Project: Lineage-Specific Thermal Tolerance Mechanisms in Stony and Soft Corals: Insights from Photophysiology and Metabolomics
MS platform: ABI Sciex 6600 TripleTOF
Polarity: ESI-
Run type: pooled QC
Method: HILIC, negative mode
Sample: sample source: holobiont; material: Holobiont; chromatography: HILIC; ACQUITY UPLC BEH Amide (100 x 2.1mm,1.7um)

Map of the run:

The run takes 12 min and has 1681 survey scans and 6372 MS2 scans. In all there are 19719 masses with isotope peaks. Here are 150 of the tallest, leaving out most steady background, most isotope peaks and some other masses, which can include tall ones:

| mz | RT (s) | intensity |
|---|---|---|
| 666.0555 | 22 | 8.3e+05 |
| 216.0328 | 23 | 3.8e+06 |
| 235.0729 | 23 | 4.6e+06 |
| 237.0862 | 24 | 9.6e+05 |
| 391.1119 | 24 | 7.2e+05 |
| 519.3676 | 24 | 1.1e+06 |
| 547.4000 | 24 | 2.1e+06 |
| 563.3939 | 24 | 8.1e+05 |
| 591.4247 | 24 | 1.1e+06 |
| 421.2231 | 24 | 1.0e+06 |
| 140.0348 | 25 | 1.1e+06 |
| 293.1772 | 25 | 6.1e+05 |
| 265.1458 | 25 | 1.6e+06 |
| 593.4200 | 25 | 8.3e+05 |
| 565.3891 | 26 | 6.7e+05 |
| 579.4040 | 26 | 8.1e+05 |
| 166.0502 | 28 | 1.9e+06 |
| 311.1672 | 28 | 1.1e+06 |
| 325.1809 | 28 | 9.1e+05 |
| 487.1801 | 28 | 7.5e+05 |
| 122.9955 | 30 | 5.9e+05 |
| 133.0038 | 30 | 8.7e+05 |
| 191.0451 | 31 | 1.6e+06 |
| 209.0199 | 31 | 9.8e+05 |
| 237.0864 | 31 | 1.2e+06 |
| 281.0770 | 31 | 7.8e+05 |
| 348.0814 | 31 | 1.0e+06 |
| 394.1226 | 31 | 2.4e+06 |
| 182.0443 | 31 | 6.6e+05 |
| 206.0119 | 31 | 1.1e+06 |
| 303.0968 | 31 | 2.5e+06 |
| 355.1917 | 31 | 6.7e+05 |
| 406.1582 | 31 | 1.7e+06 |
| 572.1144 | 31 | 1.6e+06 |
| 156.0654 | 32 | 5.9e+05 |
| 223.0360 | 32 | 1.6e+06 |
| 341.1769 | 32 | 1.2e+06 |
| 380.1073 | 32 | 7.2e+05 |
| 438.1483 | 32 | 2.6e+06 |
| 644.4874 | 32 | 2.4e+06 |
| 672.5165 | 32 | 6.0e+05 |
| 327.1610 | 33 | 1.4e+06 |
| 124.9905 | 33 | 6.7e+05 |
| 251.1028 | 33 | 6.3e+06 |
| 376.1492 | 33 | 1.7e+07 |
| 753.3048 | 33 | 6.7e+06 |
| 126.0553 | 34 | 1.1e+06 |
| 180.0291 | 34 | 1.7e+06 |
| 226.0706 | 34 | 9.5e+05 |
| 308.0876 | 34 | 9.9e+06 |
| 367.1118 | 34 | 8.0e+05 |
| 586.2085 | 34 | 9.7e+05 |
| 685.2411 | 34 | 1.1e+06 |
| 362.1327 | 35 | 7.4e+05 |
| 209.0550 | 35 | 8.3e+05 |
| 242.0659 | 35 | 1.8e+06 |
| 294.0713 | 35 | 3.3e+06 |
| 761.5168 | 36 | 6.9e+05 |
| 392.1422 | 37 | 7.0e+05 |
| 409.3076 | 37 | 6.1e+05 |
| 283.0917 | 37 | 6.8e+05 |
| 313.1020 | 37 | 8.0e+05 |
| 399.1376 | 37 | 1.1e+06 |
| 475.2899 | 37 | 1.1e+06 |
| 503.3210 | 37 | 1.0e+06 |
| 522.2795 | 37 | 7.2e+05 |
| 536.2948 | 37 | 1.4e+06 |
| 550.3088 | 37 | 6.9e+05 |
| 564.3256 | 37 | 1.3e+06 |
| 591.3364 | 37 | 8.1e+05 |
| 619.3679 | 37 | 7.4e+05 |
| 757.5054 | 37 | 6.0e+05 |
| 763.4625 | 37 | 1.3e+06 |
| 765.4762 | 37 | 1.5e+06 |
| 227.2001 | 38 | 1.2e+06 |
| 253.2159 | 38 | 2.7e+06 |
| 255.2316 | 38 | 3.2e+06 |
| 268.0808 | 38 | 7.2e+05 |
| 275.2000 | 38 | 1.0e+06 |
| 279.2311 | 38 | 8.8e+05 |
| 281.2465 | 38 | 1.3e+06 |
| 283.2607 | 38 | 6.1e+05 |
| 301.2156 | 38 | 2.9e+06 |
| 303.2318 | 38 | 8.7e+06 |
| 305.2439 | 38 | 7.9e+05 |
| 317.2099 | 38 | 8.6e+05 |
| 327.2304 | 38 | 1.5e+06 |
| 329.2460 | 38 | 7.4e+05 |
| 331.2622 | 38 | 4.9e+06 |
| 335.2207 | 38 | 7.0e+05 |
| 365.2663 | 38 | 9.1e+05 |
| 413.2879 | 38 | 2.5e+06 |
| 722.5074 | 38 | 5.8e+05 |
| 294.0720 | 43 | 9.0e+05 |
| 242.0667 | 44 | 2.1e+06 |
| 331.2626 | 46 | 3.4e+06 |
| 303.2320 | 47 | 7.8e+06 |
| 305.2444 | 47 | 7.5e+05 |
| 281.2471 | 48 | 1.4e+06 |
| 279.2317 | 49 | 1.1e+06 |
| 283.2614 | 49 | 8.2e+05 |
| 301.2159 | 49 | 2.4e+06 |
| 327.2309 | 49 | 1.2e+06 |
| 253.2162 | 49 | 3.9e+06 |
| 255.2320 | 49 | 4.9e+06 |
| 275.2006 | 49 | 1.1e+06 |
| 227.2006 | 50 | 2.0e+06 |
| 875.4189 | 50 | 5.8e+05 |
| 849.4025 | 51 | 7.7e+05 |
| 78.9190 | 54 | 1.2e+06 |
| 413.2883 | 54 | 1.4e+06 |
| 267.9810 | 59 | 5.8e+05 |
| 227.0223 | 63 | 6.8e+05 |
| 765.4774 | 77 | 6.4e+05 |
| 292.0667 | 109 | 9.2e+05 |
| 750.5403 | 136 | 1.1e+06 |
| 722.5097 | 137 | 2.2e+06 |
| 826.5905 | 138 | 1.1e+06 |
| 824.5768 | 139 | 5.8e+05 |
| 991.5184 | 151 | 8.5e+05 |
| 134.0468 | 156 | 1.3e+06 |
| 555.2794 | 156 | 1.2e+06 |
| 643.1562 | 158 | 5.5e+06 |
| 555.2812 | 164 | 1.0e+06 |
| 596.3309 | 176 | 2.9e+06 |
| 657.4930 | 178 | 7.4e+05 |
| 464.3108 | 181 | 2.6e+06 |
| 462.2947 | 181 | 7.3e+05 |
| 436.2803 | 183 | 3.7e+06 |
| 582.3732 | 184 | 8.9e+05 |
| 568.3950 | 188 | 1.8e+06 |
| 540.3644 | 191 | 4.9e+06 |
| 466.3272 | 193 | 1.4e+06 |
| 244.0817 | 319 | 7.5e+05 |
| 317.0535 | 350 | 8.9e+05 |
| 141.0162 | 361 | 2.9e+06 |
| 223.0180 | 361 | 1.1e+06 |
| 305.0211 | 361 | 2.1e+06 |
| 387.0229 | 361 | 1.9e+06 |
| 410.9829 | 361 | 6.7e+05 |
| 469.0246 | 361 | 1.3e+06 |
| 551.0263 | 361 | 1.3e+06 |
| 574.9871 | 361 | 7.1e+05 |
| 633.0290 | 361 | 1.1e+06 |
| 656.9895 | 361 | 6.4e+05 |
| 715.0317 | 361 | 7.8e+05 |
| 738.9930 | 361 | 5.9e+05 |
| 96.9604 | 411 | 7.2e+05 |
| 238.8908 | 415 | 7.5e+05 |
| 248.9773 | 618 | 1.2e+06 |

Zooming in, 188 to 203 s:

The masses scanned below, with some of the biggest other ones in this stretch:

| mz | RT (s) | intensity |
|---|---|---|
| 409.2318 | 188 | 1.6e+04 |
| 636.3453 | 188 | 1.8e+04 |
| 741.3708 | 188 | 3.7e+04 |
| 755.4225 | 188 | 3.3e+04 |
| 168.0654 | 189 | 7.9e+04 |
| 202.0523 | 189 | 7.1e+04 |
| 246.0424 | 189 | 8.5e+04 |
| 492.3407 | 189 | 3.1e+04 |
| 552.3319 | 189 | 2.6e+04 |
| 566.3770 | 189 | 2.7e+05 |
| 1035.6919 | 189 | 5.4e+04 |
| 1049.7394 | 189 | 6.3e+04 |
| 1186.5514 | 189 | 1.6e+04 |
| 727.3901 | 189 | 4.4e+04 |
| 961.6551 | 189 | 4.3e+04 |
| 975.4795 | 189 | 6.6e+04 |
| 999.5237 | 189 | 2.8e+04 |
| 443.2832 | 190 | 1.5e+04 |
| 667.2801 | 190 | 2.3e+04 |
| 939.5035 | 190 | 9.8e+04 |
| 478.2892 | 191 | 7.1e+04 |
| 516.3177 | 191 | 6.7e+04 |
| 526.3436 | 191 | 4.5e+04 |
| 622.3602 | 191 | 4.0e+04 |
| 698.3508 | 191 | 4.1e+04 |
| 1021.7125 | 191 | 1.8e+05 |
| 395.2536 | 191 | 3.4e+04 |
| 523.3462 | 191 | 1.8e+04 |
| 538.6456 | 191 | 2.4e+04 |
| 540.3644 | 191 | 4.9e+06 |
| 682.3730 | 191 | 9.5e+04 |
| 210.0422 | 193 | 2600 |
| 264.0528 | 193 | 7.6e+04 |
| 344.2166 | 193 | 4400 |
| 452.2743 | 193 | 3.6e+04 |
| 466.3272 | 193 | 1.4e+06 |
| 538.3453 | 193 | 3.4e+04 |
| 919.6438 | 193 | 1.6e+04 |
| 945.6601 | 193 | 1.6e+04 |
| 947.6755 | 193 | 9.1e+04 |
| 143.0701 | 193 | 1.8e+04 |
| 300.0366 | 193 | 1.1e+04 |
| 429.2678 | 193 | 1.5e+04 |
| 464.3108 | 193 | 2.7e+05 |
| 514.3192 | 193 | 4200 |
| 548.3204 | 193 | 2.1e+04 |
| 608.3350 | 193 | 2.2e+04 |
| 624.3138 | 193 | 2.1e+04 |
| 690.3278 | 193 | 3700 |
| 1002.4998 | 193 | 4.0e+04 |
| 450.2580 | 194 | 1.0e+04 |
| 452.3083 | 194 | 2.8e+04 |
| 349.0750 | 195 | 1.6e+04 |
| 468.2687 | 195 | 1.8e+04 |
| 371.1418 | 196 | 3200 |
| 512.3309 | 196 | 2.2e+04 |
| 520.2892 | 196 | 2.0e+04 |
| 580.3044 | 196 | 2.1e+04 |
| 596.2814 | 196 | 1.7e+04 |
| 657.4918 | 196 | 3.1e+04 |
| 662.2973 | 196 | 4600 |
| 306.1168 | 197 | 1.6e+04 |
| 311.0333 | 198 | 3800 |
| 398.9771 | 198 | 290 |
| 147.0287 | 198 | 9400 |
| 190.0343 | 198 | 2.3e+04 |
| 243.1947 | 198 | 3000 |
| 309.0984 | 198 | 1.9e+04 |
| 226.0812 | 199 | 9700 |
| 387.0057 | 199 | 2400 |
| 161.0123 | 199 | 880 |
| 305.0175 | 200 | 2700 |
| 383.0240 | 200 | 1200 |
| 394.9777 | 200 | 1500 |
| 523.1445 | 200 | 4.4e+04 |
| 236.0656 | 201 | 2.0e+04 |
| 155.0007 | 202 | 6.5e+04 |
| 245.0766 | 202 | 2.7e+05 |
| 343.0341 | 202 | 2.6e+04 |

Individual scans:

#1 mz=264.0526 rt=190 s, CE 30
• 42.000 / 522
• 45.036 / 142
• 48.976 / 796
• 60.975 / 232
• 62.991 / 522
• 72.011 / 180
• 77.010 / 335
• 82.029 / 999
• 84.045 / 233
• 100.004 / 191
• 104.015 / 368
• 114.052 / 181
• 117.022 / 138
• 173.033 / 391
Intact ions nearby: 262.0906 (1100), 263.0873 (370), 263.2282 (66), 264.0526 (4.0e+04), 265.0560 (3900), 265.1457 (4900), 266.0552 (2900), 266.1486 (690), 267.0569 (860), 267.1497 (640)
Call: Best ion formula, uncertain: C9H14NO6S-. This ion alone may not settle the call. Confidence 0.75.
Assigned peaks: 42.000 CNO- | 45.036 C2H5O- | 48.976 HOS- | 60.975 CHOS- | 62.991 CH3OS- | 82.029 C4H4NO- | 84.045 C4H6NO- | 100.004 C3H2NO3-

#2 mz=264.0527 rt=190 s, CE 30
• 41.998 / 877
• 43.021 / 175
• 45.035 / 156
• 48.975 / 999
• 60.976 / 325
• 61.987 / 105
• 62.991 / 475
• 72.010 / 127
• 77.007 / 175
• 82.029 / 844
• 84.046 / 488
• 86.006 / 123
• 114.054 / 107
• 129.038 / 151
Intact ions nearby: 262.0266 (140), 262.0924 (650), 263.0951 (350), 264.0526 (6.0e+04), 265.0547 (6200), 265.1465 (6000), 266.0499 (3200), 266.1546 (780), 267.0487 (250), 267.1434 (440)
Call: Best ion formula, uncertain: C9H14NO6S-. This ion alone may not settle the call. Confidence 0.86.
Assigned peaks: 41.998 CNO- | 45.035 C2H5O- | 48.975 HOS- | 60.976 CHOS- | 62.991 CH3OS- | 72.010 C2H2NO2- | 77.007 C2H5OS- | 82.029 C4H4NO- | 84.046 C4H6NO- | 86.006 C3H4NS- | 129.038 C6H9OS-

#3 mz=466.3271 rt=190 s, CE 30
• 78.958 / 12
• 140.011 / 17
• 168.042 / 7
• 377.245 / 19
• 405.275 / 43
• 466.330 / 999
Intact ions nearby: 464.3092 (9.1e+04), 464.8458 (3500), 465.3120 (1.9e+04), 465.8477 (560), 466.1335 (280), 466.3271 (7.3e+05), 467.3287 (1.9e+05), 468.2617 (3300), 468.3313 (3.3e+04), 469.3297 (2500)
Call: Tentatively the lipid LPE O-18:0 (C23H50NO6P, [M-H]-). Confidence 0.58.
Assigned peaks: 78.958 O3P- | 140.011 C2H7NO4P- | 168.042 C4H11NO4P- | 377.245 C19H38O5P- loss of C4H11NO | 405.275 C21H42O5P- loss of C2H7NO | 466.330 C23H49NO6P- (precursor)

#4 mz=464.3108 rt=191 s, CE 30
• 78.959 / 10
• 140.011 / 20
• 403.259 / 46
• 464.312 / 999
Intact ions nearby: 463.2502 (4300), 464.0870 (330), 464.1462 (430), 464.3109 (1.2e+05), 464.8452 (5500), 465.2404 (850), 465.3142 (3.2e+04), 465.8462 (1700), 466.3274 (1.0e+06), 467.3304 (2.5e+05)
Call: Probably LPE O-18:1, C23H48NO6P, as [M-H]-. Confidence 0.82.
Assigned peaks: 78.959 O3P- | 140.011 C2H7NO4P- | 403.259 C21H40O5P- loss of C2H7NO | 464.312 C23H47NO6P- (precursor)

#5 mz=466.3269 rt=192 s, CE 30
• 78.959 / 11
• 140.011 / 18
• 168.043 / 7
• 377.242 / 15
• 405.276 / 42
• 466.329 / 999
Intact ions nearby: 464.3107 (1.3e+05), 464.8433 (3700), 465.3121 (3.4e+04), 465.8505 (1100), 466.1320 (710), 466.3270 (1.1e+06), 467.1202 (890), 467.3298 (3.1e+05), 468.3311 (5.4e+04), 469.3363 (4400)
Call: Tentatively the lipid LPE O-18:0 (C23H50NO6P, [M-H]-). Confidence 0.58.
Assigned peaks: 78.959 O3P- | 140.011 C2H7NO4P- | 168.043 C4H11NO4P- | 377.242 C19H38O5P- loss of C4H11NO | 405.276 C21H42O5P- loss of C2H7NO | 466.329 C23H49NO6P- (precursor)

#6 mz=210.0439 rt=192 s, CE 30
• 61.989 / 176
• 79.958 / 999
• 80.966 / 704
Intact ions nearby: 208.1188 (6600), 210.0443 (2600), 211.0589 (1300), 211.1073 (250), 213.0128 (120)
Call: The ion is C6H12NO5S-. Confidence 0.93.
Assigned peaks: 80.966 HO3S-

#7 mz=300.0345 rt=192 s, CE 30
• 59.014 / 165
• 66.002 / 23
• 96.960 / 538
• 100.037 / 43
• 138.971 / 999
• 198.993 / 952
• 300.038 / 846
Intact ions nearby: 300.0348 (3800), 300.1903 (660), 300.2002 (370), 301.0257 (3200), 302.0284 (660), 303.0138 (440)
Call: [M-H]- of C8H15NO9S; best candidate, uncertain: N-Acetylglucosamine 6-sulfate, CC(=O)NC1C(O)OC(COS(=O)(=O)O)C(O)C1O. Confidence 0.59. Likely class: Organooxygen compounds.
Assigned peaks: 59.014 C2H3O2- | 96.960 HO4S- | 138.971 C2H3O5S- | 198.993 C4H7O7S- | 300.038 C8H14NO9S- (precursor)
Candidates for C8H15NO9S [M-H]-, with the chance of each: N-Acetylglucosamine 6-sulfate, CC(=O)NC1C(O)OC(COS(=O)(=O)O)C(O)C1O: 59% | N-Acetylgalactosamine 6-sulfate, CC(=O)NC(C=O)C(O)C(O)C(O)COS(=O)(=O)O: 3% | something else: 38%

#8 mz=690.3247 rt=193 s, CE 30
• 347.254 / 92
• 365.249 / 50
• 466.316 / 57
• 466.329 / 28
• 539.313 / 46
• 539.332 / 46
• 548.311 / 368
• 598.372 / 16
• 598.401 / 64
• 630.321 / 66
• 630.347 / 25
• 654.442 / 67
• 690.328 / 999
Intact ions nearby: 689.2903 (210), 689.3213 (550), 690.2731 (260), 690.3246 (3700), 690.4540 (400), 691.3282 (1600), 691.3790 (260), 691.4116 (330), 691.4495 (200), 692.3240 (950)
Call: Formula candidates: C31H52N3O12S- 0.12.

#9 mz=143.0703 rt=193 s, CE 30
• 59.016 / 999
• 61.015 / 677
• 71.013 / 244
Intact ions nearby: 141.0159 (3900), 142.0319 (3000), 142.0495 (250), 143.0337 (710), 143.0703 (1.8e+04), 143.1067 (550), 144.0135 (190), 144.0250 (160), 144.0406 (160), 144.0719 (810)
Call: Best ion formula, uncertain: C7H11O3-. Some main peaks are unassigned, so the spectrum may be mixed.

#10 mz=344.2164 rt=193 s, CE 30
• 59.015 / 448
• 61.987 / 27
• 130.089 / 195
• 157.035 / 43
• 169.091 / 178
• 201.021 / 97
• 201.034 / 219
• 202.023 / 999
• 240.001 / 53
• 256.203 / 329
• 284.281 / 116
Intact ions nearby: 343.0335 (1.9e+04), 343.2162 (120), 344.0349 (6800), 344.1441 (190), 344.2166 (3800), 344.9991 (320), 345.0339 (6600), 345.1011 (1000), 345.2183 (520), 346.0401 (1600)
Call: The ion is C16H30N3O5-. This scan alone may not settle the call. Some main peaks are unassigned, so the spectrum may be mixed. The spectrum may be mixed.

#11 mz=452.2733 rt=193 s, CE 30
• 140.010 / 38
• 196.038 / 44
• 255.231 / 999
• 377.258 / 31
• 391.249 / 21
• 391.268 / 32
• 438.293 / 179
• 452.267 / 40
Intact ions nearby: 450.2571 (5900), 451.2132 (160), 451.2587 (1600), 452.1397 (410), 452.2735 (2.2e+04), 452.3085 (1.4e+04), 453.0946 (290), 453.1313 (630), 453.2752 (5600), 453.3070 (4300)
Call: Probably LPE 16:0, C21H44NO7P, as [M-H]-. Confidence 0.76.
Assigned peaks: 255.231 C16H31O2-

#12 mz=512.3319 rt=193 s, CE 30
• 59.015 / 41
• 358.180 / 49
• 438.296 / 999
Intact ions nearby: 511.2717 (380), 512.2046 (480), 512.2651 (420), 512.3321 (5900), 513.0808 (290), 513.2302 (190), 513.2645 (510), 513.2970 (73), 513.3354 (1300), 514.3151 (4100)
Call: Best ion formula, uncertain: C24H51NO8P-. This ion alone may not settle the call. Confidence 0.89.
Assigned peaks: 59.015 C2H3O2- | 438.296 C21H45NO6P- loss of C3H6O2

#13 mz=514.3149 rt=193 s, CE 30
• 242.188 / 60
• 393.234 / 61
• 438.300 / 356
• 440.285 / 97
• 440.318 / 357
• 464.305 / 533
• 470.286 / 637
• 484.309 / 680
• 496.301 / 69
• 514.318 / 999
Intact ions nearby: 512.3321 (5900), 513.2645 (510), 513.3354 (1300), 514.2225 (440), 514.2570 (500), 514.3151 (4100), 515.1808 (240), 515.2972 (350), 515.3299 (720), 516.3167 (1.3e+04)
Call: Best ion formula, uncertain: C23H49NO9P-. This ion alone may not settle the call. Confidence 0.51.
Assigned peaks: 438.300 C21H45NO6P- loss of C2H4O3 | 470.286 C21H45NO8P- loss of C2H4O | 484.309 C22H47NO8P- loss of CH2O | 496.301 C23H47NO8P- loss of H2O | 514.318 C23H49NO9P- (precursor)

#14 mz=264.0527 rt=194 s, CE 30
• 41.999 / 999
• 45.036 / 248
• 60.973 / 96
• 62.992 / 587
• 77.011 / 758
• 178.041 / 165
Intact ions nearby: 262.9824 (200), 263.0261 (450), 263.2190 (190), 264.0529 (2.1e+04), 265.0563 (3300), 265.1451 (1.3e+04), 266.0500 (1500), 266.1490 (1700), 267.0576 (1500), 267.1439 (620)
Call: Small ions: 45.036 C2H5O-. Formula candidates: C9H14NO6S- 0.22.

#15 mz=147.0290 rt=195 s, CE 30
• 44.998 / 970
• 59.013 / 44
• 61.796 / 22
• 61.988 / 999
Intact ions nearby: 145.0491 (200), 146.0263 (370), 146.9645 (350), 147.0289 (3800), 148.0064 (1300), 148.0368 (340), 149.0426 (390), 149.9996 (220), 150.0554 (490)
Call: Best ion formula, uncertain: C5H7O5-. Some main peaks are unassigned, so the spectrum may be mixed.

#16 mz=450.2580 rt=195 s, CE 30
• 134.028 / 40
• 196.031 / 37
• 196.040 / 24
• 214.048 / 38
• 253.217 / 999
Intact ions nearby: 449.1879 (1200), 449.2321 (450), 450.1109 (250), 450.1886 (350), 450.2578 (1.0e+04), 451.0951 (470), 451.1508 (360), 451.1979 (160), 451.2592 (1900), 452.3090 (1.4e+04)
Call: Tentatively the lipid LPE 16:1 (C21H42NO7P, [M-H]-). Confidence 0.64.
Assigned peaks: 253.217 C16H29O2-

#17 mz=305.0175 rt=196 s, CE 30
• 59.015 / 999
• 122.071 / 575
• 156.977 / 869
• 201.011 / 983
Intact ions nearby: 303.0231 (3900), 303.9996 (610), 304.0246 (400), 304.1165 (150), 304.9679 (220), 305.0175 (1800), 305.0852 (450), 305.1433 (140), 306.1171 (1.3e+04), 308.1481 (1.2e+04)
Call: The ion is C7H13O11S-. This ion alone may not settle the call. Confidence 0.95.
Assigned peaks: 59.015 C2H3O2-

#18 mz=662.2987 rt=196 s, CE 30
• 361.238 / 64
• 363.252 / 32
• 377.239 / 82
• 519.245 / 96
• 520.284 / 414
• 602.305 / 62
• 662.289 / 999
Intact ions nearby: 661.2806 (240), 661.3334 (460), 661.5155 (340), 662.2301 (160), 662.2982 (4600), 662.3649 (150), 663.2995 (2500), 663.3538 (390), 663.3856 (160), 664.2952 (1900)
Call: Formula candidates: C30H48NO15- 0.40; C37H44NO10- 0.12.

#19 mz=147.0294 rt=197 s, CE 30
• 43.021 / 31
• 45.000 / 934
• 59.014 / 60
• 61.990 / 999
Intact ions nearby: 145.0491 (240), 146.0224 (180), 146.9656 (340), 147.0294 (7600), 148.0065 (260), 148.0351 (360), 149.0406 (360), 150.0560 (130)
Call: Best ion formula, uncertain: C5H7O5-. Some main peaks are unassigned, so the spectrum may be mixed.

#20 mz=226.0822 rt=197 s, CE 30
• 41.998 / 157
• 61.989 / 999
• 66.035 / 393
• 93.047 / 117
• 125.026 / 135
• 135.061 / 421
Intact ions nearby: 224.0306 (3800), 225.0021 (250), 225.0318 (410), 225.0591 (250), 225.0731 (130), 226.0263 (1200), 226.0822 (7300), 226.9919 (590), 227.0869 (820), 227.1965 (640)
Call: The ion is C9H12N3O4-. Confidence 1.00.
Assigned peaks: 41.998 CNO- | 66.035 C4H4N- | 93.047 C5H5N2- | 125.026 C6H5O3-

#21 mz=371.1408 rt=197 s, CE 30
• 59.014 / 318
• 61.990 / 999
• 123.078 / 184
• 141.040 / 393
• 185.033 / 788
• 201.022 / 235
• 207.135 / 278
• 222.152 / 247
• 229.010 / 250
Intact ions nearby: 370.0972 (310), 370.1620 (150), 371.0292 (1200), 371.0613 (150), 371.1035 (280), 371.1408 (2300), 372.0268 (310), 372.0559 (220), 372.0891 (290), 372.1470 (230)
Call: Small ions: 59.014 C2H3O2-. Formula candidates: C16H23N2O8- 0.15.

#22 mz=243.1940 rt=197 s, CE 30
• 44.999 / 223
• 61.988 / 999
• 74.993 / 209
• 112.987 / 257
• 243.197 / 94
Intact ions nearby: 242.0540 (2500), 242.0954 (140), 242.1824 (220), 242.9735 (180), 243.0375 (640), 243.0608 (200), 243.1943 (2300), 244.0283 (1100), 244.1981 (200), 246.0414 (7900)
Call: Best ion formula, uncertain: C14H27O3-. This scan alone may not settle the call. Some main peaks are unassigned, so the spectrum may be mixed.

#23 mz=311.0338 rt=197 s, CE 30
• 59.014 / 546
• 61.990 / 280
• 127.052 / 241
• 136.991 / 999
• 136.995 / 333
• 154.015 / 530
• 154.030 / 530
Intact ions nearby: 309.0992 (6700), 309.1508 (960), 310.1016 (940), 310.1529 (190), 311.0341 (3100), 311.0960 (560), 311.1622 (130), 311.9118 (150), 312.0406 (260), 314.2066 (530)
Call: Formula candidates: C12H11N2O6S- 0.58. Assuming C12H11N2O6S-: fragment formulas: 154.015 C6H4NO4-, 136.991 C3H5O4S-, 127.052 C5H7N2O2-, 59.014 C2H3O2-.

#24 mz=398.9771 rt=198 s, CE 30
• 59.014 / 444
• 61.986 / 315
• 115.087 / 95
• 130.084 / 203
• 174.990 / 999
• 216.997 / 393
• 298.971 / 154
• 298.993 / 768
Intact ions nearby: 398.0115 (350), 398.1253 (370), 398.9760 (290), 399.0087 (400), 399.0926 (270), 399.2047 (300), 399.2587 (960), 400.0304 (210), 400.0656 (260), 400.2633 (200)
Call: Small ions: 115.087 C5H11N2O-, 59.014 C2H3O2-. The spectrum may be mixed.

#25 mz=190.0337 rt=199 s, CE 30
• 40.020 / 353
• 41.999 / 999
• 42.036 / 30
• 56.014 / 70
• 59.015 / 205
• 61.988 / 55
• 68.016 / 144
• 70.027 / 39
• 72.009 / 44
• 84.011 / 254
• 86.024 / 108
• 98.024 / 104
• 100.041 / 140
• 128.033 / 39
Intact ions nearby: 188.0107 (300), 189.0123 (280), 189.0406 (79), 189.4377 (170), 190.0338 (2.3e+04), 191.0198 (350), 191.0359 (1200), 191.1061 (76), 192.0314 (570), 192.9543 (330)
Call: Likely formula C6H9NO6 ([M-H]-, ion C6H8NO6-). Confidence 0.85. Likely class: Carboxylic acids and derivatives.
Assigned peaks: 40.020 C2H2N- | 41.999 CNO- | 56.014 C2H2NO- | 59.015 C2H3O2- | 68.016 C3H2NO- | 72.009 C2H2NO2- | 86.024 C3H4NO2- | 98.024 C4H4NO2- loss of C2H4O4 | 100.041 C4H6NO2- loss of C2H2O4
Candidates for C6H9NO6 [M-H]-, with the chance of each: 3-hydroxy-2-[(2-methoxy-2-oxoacetyl)amino]propanoic acid, COC(=O)C(=O)NC(CO)C(=O)O: 13% | Nitrilotriacetic acid, O=C(O)CN(CC(=O)O)CC(=O)O: 3% | something else: 84%

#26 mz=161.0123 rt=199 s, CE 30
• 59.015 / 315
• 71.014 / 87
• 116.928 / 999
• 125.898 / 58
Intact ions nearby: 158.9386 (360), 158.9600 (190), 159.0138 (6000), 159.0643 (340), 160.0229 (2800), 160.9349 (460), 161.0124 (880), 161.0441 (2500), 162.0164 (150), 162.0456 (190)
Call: Likely inorganic or metal-containing ion. This scan alone may not settle the call. Confidence 0.78. The spectrum may be mixed.

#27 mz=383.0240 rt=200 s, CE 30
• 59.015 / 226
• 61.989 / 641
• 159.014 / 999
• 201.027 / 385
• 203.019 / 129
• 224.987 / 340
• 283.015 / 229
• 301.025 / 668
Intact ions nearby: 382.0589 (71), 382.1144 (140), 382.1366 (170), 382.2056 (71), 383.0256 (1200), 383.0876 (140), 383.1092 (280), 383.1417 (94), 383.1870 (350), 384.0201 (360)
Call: Small ions: 59.015 C2H3O2-. Formula candidates: C9H12N4O11P- 0.30.

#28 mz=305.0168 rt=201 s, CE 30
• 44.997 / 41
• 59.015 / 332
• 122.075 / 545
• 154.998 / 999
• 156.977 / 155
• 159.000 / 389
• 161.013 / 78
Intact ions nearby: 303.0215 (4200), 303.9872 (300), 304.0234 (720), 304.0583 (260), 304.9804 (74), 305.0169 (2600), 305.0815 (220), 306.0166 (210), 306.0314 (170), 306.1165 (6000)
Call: Best ion formula, uncertain: C7H13O11S-. This ion alone may not settle the call. Confidence 0.79.
Assigned peaks: 44.997 CHO2- | 59.015 C2H3O2-

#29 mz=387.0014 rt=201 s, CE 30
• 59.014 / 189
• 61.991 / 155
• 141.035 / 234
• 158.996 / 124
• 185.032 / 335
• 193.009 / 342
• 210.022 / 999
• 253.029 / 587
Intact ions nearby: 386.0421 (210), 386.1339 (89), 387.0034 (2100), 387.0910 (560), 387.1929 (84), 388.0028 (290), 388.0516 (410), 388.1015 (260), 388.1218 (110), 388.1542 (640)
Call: Formula candidates: C14H13O9P2- 0.56; C9H13N2O11P2- 0.12. Assuming C14H13O9P2-: fragment formulas: 253.029 C11H10O5P-, 59.014 C2H3O2-.

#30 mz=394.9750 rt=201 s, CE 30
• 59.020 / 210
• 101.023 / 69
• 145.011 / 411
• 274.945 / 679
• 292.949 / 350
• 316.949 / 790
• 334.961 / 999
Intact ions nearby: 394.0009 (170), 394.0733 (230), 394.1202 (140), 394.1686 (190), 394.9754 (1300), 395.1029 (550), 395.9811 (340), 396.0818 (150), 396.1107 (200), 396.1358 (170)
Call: Likely inorganic or metal-containing ion. Confidence 0.80.

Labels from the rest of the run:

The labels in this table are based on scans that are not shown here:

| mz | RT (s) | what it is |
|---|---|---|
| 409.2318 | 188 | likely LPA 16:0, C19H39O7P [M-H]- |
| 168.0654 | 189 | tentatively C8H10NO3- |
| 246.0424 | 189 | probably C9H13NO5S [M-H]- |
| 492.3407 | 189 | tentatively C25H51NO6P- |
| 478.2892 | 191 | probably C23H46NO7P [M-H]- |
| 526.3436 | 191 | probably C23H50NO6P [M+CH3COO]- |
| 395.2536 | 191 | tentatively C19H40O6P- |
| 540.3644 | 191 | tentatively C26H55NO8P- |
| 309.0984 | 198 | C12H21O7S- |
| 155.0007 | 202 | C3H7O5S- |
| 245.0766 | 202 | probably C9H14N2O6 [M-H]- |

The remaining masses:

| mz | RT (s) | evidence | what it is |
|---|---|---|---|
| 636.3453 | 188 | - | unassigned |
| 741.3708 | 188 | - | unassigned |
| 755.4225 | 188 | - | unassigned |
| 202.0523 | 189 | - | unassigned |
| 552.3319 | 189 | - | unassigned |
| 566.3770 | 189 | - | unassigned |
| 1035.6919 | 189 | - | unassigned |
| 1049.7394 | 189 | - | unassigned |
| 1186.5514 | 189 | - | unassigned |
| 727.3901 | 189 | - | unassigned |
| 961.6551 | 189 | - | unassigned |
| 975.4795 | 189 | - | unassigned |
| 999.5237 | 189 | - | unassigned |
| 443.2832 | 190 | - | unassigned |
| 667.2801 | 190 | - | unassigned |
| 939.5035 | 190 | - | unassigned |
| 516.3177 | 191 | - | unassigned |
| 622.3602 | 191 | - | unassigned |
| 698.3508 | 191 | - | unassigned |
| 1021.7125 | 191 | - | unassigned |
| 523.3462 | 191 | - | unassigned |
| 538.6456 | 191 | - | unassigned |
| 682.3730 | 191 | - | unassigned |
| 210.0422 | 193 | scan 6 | C6H12NO5S- |
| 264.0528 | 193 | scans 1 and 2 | tentatively C9H14NO6S- |
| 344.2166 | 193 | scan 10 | probably C16H30N3O5- (the spectrum may be mixed) |
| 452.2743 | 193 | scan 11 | likely LPE 16:0, C21H44NO7P [M-H]- |
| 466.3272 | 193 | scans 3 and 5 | tentatively LPE O-18:0, C23H50NO6P [M-H]- |
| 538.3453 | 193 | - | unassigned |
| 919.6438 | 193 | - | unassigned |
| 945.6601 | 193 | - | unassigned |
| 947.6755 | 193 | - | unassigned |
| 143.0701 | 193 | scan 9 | tentatively C7H11O3- (the spectrum may be mixed) |
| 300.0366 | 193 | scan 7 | tentatively N-Acetylglucosamine 6-sulfate, C8H15NO9S [M-H]- |
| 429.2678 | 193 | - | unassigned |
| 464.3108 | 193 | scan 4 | likely LPE O-18:1, C23H48NO6P [M-H]- |
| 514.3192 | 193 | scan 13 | tentatively C23H49NO9P- |
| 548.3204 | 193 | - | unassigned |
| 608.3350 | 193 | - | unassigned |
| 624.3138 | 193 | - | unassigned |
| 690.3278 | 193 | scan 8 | unassigned |
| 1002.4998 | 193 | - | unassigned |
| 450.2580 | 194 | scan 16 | tentatively LPE 16:1, C21H42NO7P [M-H]- |
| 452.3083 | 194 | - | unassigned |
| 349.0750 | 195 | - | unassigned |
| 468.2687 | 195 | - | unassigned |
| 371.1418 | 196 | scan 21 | unassigned |
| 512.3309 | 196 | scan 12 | tentatively C24H51NO8P- |
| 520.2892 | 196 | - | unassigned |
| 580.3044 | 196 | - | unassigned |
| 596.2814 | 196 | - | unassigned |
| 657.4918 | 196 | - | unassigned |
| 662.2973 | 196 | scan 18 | unassigned |
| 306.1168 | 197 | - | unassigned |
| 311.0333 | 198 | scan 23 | unassigned |
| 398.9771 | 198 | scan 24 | unassigned |
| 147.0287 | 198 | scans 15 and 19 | tentatively C5H7O5- (the spectrum may be mixed) |
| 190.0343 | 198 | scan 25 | probably C6H9NO6 [M-H]- |
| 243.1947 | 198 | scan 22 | tentatively C14H27O3- (the spectrum may be mixed) |
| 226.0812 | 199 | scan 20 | C9H12N3O4- |
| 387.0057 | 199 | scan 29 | unassigned |
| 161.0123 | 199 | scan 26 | probably an inorganic or metal-containing ion |
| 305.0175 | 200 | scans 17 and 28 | probably C7H13O11S- |
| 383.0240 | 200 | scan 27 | unassigned |
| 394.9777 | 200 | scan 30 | probably an inorganic or metal-containing ion |
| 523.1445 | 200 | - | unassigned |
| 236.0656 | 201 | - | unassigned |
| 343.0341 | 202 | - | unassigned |